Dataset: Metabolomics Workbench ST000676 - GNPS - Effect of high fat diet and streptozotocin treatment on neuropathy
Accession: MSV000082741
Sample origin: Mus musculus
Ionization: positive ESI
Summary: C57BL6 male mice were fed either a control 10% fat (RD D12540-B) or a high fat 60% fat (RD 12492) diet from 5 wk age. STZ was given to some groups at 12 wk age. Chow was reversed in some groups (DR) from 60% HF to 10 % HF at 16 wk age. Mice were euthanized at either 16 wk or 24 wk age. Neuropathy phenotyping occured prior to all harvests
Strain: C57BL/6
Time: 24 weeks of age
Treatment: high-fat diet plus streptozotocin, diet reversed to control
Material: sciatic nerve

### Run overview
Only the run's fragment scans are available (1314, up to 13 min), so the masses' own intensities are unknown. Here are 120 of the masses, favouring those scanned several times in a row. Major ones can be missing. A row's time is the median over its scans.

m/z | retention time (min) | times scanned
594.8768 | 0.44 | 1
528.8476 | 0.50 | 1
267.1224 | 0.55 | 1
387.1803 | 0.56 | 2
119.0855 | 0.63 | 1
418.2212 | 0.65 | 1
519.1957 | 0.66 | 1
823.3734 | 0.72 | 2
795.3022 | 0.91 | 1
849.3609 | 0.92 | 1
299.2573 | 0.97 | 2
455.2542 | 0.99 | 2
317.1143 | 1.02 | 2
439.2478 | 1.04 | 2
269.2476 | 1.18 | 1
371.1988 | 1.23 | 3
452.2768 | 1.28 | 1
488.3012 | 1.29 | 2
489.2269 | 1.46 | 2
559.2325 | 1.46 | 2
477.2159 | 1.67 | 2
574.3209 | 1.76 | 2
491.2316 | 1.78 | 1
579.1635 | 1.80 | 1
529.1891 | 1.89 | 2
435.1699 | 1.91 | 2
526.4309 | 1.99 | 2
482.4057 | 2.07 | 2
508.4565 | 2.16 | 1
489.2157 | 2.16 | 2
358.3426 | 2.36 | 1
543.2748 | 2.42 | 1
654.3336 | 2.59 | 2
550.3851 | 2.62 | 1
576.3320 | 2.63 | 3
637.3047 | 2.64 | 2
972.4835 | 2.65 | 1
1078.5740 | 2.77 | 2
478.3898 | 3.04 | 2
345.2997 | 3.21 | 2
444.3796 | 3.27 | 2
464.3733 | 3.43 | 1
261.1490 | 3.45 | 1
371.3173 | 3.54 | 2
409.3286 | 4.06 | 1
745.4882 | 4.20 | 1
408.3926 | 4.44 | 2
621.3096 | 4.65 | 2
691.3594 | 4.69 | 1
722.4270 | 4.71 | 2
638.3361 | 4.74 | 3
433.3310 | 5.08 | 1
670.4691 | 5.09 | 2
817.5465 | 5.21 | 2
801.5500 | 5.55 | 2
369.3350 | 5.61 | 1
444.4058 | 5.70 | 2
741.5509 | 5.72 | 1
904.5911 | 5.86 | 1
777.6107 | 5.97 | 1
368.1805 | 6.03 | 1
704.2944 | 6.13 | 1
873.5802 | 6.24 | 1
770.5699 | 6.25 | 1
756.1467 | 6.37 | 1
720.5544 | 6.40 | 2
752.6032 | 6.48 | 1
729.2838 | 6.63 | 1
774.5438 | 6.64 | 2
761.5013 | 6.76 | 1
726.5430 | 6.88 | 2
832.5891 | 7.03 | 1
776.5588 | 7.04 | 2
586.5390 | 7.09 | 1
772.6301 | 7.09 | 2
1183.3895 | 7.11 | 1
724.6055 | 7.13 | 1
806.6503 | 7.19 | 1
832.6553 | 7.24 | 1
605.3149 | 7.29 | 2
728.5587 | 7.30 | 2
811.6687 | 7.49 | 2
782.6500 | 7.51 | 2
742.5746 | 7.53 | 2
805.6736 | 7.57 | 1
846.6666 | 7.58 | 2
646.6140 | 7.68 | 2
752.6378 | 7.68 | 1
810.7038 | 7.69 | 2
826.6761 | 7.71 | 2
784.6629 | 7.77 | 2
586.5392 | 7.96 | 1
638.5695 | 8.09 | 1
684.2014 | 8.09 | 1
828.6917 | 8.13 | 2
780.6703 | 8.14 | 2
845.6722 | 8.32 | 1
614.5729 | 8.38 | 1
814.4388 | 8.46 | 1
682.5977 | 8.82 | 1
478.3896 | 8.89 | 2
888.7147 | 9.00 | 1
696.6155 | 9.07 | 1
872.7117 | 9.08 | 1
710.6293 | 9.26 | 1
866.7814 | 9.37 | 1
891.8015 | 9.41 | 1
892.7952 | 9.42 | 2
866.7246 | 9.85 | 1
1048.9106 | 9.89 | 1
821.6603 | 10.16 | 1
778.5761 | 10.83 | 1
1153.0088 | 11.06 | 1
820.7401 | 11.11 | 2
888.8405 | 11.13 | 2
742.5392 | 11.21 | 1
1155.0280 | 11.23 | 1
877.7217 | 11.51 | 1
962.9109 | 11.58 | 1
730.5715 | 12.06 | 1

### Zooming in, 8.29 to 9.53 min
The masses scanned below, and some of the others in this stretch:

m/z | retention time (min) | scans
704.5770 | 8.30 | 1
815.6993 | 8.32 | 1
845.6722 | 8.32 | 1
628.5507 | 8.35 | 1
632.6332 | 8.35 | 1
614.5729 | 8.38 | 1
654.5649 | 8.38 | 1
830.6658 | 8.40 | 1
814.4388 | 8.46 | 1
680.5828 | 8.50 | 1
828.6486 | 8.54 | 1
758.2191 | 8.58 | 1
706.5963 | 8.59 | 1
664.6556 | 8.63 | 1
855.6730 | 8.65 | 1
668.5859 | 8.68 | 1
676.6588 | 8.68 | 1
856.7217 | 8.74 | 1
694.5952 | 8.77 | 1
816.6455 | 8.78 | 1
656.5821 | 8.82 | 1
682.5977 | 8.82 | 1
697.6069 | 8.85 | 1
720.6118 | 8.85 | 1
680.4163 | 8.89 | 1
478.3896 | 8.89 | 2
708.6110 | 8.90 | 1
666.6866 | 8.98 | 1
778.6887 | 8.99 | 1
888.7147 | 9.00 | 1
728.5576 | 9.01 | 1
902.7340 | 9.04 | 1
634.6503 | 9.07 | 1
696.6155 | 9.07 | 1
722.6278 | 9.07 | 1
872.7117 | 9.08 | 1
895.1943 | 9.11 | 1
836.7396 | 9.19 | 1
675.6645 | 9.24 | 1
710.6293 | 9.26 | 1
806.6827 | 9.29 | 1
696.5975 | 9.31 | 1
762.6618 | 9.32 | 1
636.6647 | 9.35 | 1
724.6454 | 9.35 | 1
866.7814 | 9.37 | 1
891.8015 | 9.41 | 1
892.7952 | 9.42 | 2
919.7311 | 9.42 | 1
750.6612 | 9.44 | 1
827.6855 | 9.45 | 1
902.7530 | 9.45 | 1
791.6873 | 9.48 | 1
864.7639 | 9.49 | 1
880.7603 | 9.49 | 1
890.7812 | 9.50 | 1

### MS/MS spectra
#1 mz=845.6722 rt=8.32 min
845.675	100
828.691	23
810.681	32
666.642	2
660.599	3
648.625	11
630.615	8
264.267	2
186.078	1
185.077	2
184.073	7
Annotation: Ion formula probably C47H94N2O8P+. Another ion of the same compound would help confirm this.

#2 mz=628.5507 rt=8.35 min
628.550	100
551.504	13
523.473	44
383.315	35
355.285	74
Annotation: C37H74NO6+; most likely C37H70O6 as [M+NH4]+. No structure assigned. Class: Glycerolipids.
Peaks: m/z 551.504 C35H67O4+ (loss of C2H7NO2); m/z 523.473 C33H63O4+; m/z 383.315 C23H43O4+; m/z 355.285 C21H39O4+

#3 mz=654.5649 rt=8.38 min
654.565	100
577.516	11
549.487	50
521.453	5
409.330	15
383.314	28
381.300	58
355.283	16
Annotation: [M+NH4]+ of TG 36:1, C39H72O6 (rule-based lipid annotation).
Peaks: m/z 654.565 C39H76NO6+ precursor; m/z 577.516 C37H69O4+ (loss of C2H7NO2); m/z 549.487 C35H65O4+; m/z 521.453 C33H61O4+; m/z 409.330 C25H45O4+; m/z 383.314 C23H43O4+; m/z 381.300 C23H41O4+; m/z 355.283 C21H39O4+

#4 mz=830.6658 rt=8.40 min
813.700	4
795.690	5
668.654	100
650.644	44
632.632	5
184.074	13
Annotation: Composition C47H93NO8P+; not identified further. Class: Glycerophospholipids.
Peaks: m/z 668.654 C42H86NO4+; m/z 650.644 C42H84NO3+; m/z 632.632 C42H82NO2+; m/z 184.074 C5H15NO4P+

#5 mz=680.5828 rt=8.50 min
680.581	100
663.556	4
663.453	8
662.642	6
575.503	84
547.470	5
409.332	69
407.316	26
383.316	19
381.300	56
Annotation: [M+NH4]+ of TG 38:2, C41H74O6 (rule-based lipid annotation).
Peaks: m/z 680.581 C41H78NO6+ precursor; m/z 663.556 C41H75O6+ (loss of NH3); m/z 575.503 C37H67O4+; m/z 547.470 C35H63O4+; m/z 409.332 C25H45O4+; m/z 407.316 C25H43O4+; m/z 383.316 C23H43O4+; m/z 381.300 C23H41O4+

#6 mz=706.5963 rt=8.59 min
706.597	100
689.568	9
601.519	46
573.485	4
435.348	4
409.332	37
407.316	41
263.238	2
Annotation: [M+NH4]+ of TG 40:3, C43H76O6 (rule-based lipid annotation).
Peaks: m/z 706.597 C43H80NO6+ precursor; m/z 689.568 C43H77O6+ (loss of NH3); m/z 601.519 C39H69O4+; m/z 573.485 C37H65O4+; m/z 435.348 C27H47O4+; m/z 409.332 C25H45O4+; m/z 407.316 C25H43O4+; m/z 263.238 C18H31O+

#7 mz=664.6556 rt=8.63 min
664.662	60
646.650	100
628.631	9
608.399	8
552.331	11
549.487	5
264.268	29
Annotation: C43H86NO3+; most likely C43H85NO3 as [M+H]+. No structure assigned. A better scan would help confirm this.
Peaks: m/z 664.662 C43H86NO3+ precursor; m/z 646.650 C43H84NO2+ (loss of H2O); m/z 264.268 C18H34N+

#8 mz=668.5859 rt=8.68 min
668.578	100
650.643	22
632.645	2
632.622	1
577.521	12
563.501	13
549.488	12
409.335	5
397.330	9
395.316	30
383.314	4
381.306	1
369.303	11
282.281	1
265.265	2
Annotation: Composition C40H78NO6+; not identified further. Class: Glycerolipids.
Peaks: m/z 668.578 C40H78NO6+ precursor; m/z 563.501 C36H67O4+; m/z 549.488 C35H65O4+; m/z 397.330 C24H45O4+; m/z 395.316 C24H43O4+; m/z 383.314 C23H43O4+; m/z 282.281 C18H36NO+

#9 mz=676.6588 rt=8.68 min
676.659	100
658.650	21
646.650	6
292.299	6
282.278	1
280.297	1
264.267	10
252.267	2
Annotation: Fragments are those of a ceramide. Mass fits Cer 44:2;O2, C44H85NO3, as [M+H]+.
Peaks: m/z 676.659 C44H86NO3+ precursor; m/z 658.650 C44H84NO2+ (loss of H2O); m/z 646.650 C43H84NO2+ (loss of CH2O); m/z 292.299 C20H38N+; m/z 282.278 C18H36NO+; m/z 264.267 C18H34N+; m/z 252.267 C17H34N+

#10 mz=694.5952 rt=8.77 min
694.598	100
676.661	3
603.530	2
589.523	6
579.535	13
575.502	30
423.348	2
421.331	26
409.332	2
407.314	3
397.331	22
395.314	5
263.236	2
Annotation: C42H80NO6+; most likely C42H76O6 as [M+NH4]+. No structure assigned. Class: Glycerolipids.
Peaks: m/z 694.598 C42H80NO6+ precursor; m/z 603.530 C39H71O4+ (loss of C3H9NO2); m/z 579.535 C37H71O4+; m/z 575.502 C37H67O4+; m/z 423.348 C26H47O4+; m/z 421.331 C26H45O4+; m/z 409.332 C25H45O4+; m/z 407.314 C25H43O4+; m/z 397.331 C24H45O4+; m/z 395.314 C24H43O4+; m/z 263.236 C18H31O+

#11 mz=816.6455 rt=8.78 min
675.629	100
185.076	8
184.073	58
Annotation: Precursor ion composition C46H91NO8P+; no structure assigned.
Peaks: m/z 675.629 C44H83O4+; m/z 184.073 C5H15NO4P+

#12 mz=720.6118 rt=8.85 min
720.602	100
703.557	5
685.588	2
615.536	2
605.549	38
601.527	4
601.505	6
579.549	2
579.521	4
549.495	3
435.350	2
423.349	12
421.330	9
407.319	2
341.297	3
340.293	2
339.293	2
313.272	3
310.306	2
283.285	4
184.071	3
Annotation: [M+NH4]+ of TG 41:3, C44H78O6 (rule-based lipid annotation). Sum composition; the individual chains are not resolved.
Peaks: m/z 615.536 C40H71O4+; m/z 605.549 C39H73O4+; m/z 601.505 C38H67NO4+•; m/z 579.549 C41H71O+; m/z 423.349 C26H47O4+; m/z 421.330 C26H45O4+; m/z 313.272 C19H37O3+

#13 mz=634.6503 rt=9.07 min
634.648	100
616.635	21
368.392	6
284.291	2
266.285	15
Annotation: Composition C42H84NO2+; not identified further.
Peaks: m/z 634.648 C42H84NO2+ precursor; m/z 616.635 C42H82NO+ (loss of H2O); m/z 266.285 C18H36N+

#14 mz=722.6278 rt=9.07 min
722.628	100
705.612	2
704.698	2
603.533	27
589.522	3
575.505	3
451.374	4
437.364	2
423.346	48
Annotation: [M+NH4]+ of TG 41:2, C44H80O6 (rule-based lipid annotation). Sum composition; the individual chains are not resolved.
Peaks: m/z 722.628 C44H84NO6+ precursor; m/z 603.533 C39H71O4+; m/z 575.505 C37H67O4+; m/z 437.364 C27H49O4+; m/z 423.346 C26H47O4+

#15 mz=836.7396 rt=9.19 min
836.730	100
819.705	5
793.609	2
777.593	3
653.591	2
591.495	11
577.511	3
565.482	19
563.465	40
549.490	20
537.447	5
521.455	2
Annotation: C51H98NO7+; most likely C51H94O7 as [M+NH4]+. No structure assigned. Class: Glycerolipids.
Peaks: m/z 836.730 C51H98NO7+ precursor; m/z 819.705 C51H95O7+ (loss of NH3); m/z 591.495 C37H67O5+; m/z 565.482 C35H65O5+; m/z 563.465 C35H63O5+; m/z 549.490 C35H65O4+; m/z 537.447 C33H61O5+; m/z 521.455 C33H61O4+

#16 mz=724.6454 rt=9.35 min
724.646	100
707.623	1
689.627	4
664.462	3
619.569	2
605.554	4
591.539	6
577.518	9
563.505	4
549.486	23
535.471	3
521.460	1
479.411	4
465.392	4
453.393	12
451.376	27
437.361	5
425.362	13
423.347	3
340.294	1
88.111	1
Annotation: Composition C44H86NO6+; not identified further.
Peaks: m/z 724.646 C44H86NO6+ precursor; m/z 689.627 C44H83NO4+•; m/z 591.539 C41H69NO+•; m/z 577.518 C37H69O4+; m/z 563.505 C36H67O4+; m/z 549.486 C35H65O4+; m/z 535.471 C34H63O4+; m/z 479.411 C30H55O4+; m/z 465.392 C29H53O4+; m/z 453.393 C28H53O4+; m/z 451.376 C28H51O4+; m/z 437.361 C27H49O4+; m/z 425.362 C26H49O4+; m/z 423.347 C26H47O4+

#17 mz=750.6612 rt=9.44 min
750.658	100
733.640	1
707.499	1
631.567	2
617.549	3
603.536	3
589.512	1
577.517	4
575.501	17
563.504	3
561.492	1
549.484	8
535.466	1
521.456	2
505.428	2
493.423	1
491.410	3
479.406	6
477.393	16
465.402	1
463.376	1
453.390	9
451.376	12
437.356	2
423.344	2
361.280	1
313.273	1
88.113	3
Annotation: Composition C46H88NO6+; not identified further. Class: Glycerolipids.
Peaks: m/z 750.658 C46H88NO6+ precursor; m/z 631.567 C41H75O4+; m/z 617.549 C40H73O4+; m/z 603.536 C39H71O4+; m/z 577.517 C37H69O4+; m/z 575.501 C37H67O4+; m/z 563.504 C36H67O4+; m/z 549.484 C35H65O4+; m/z 521.456 C33H61O4+; m/z 505.428 C32H57O4+; m/z 493.423 C31H57O4+; m/z 491.410 C31H55O4+; m/z 479.406 C30H55O4+; m/z 477.393 C30H53O4+; m/z 463.376 C29H51O4+; m/z 453.390 C28H53O4+; m/z 451.376 C28H51O4+; m/z 423.344 C26H47O4+; m/z 313.273 C19H37O3+

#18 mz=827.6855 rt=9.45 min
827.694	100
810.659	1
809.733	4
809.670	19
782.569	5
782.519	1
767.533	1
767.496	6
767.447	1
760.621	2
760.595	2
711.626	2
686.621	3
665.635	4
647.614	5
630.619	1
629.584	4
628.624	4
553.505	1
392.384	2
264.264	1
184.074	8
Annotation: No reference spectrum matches. No confident formula. Losses from the precursor: H2O to 809.670, C6H10O5 to 665.635.

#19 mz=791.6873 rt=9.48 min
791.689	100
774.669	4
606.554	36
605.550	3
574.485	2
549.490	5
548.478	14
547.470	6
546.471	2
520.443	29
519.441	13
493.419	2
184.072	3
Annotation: Ion formula probably C48H91N2O6+. Another ion of the same compound would help confirm this.
Peaks: m/z 791.689 C48H91N2O6+ precursor; m/z 605.550 C39H73O4+; m/z 574.485 C36H64NO4+; m/z 549.490 C35H65O4+; m/z 546.471 C31H64NO6+; m/z 519.441 C33H59O4+; m/z 493.419 C26H57N2O6+

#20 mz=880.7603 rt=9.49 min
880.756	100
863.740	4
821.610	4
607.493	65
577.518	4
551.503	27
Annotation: Ion formula probably C53H102NO8+.
Peaks: m/z 880.756 C53H102NO8+ precursor; m/z 607.493 C37H67O6+; m/z 577.518 C37H69O4+; m/z 551.503 C35H67O4+

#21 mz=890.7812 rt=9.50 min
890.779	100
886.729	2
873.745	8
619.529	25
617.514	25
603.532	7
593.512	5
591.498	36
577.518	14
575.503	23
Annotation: Composition C55H104NO7+; not identified further. Class: Glycerolipids.
Peaks: m/z 890.779 C55H104NO7+ precursor; m/z 619.529 C39H71O5+; m/z 617.514 C39H69O5+; m/z 603.532 C39H71O4+; m/z 593.512 C37H69O5+; m/z 591.498 C37H67O5+; m/z 577.518 C37H69O4+; m/z 575.503 C37H67O4+

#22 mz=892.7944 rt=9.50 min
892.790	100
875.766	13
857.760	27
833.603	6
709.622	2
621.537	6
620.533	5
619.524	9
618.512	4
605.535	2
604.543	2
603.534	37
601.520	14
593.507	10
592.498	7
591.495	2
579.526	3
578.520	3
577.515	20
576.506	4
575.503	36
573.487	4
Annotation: C55H106NO7+; most likely C55H102O7 as [M+NH4]+. No structure assigned. Class: Glycerolipids.
Peaks: m/z 892.790 C55H106NO7+ precursor; m/z 875.766 C55H103O7+ (loss of NH3); m/z 857.760 C55H101O6+ (loss of H2O + NH3); m/z 621.537 C38H71NO5+•; m/z 620.533 C39H72O5+•; m/z 605.535 C35H73O7+; m/z 603.534 C39H71O4+; m/z 591.495 C37H67O5+; m/z 577.515 C37H69O4+; m/z 575.503 C37H67O4+

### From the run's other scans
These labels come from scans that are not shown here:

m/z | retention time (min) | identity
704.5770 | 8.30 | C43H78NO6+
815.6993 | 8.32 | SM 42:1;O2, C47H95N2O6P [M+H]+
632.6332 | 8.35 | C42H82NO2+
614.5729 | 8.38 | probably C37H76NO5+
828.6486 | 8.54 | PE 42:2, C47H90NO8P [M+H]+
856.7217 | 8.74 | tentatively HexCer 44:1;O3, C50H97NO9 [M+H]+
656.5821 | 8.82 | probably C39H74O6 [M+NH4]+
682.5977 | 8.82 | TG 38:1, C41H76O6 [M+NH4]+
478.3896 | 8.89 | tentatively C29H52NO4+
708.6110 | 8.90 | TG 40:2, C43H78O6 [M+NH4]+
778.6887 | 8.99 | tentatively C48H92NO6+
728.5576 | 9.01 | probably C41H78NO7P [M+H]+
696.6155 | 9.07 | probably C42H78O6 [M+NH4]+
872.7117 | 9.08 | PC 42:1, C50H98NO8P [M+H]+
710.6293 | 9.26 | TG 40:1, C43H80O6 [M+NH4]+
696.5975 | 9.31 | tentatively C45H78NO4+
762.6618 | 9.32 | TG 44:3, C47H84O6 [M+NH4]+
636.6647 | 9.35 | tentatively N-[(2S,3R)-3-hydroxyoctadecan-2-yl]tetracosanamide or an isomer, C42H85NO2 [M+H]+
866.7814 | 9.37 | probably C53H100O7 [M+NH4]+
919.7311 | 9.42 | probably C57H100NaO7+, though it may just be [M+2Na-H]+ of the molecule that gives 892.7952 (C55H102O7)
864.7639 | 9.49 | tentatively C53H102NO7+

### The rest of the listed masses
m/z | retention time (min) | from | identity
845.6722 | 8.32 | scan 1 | tentatively C47H94N2O8P+
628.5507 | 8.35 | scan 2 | probably C37H70O6 [M+NH4]+
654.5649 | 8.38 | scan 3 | TG 36:1, C39H72O6 [M+NH4]+
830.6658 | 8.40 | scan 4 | C47H93NO8P+
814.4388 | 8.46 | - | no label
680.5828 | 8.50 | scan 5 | TG 38:2, C41H74O6 [M+NH4]+
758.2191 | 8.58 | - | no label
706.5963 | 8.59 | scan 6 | TG 40:3, C43H76O6 [M+NH4]+
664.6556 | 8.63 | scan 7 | probably C43H85NO3 [M+H]+
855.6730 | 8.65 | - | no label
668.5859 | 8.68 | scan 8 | C40H78NO6+
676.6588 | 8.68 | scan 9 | Cer 44:2;O2, C44H85NO3 [M+H]+
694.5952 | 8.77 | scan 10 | probably C42H76O6 [M+NH4]+
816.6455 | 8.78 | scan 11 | C46H91NO8P+
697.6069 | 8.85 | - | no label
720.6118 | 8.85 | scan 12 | TG 41:3, C44H78O6 [M+NH4]+
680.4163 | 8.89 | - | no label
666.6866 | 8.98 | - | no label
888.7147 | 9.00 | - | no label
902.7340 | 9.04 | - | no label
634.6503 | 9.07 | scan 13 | C42H84NO2+
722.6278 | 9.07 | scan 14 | TG 41:2, C44H80O6 [M+NH4]+
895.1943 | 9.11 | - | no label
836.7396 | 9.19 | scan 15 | probably C51H94O7 [M+NH4]+
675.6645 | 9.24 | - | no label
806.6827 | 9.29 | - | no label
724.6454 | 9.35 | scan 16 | C44H86NO6+
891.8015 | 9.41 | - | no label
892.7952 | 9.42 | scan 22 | probably C55H102O7 [M+NH4]+
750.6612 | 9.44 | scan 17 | C46H88NO6+
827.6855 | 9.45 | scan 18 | no label
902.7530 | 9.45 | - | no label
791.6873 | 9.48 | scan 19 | tentatively C48H91N2O6+
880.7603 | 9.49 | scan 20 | tentatively C53H102NO8+
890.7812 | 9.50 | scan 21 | C55H104NO7+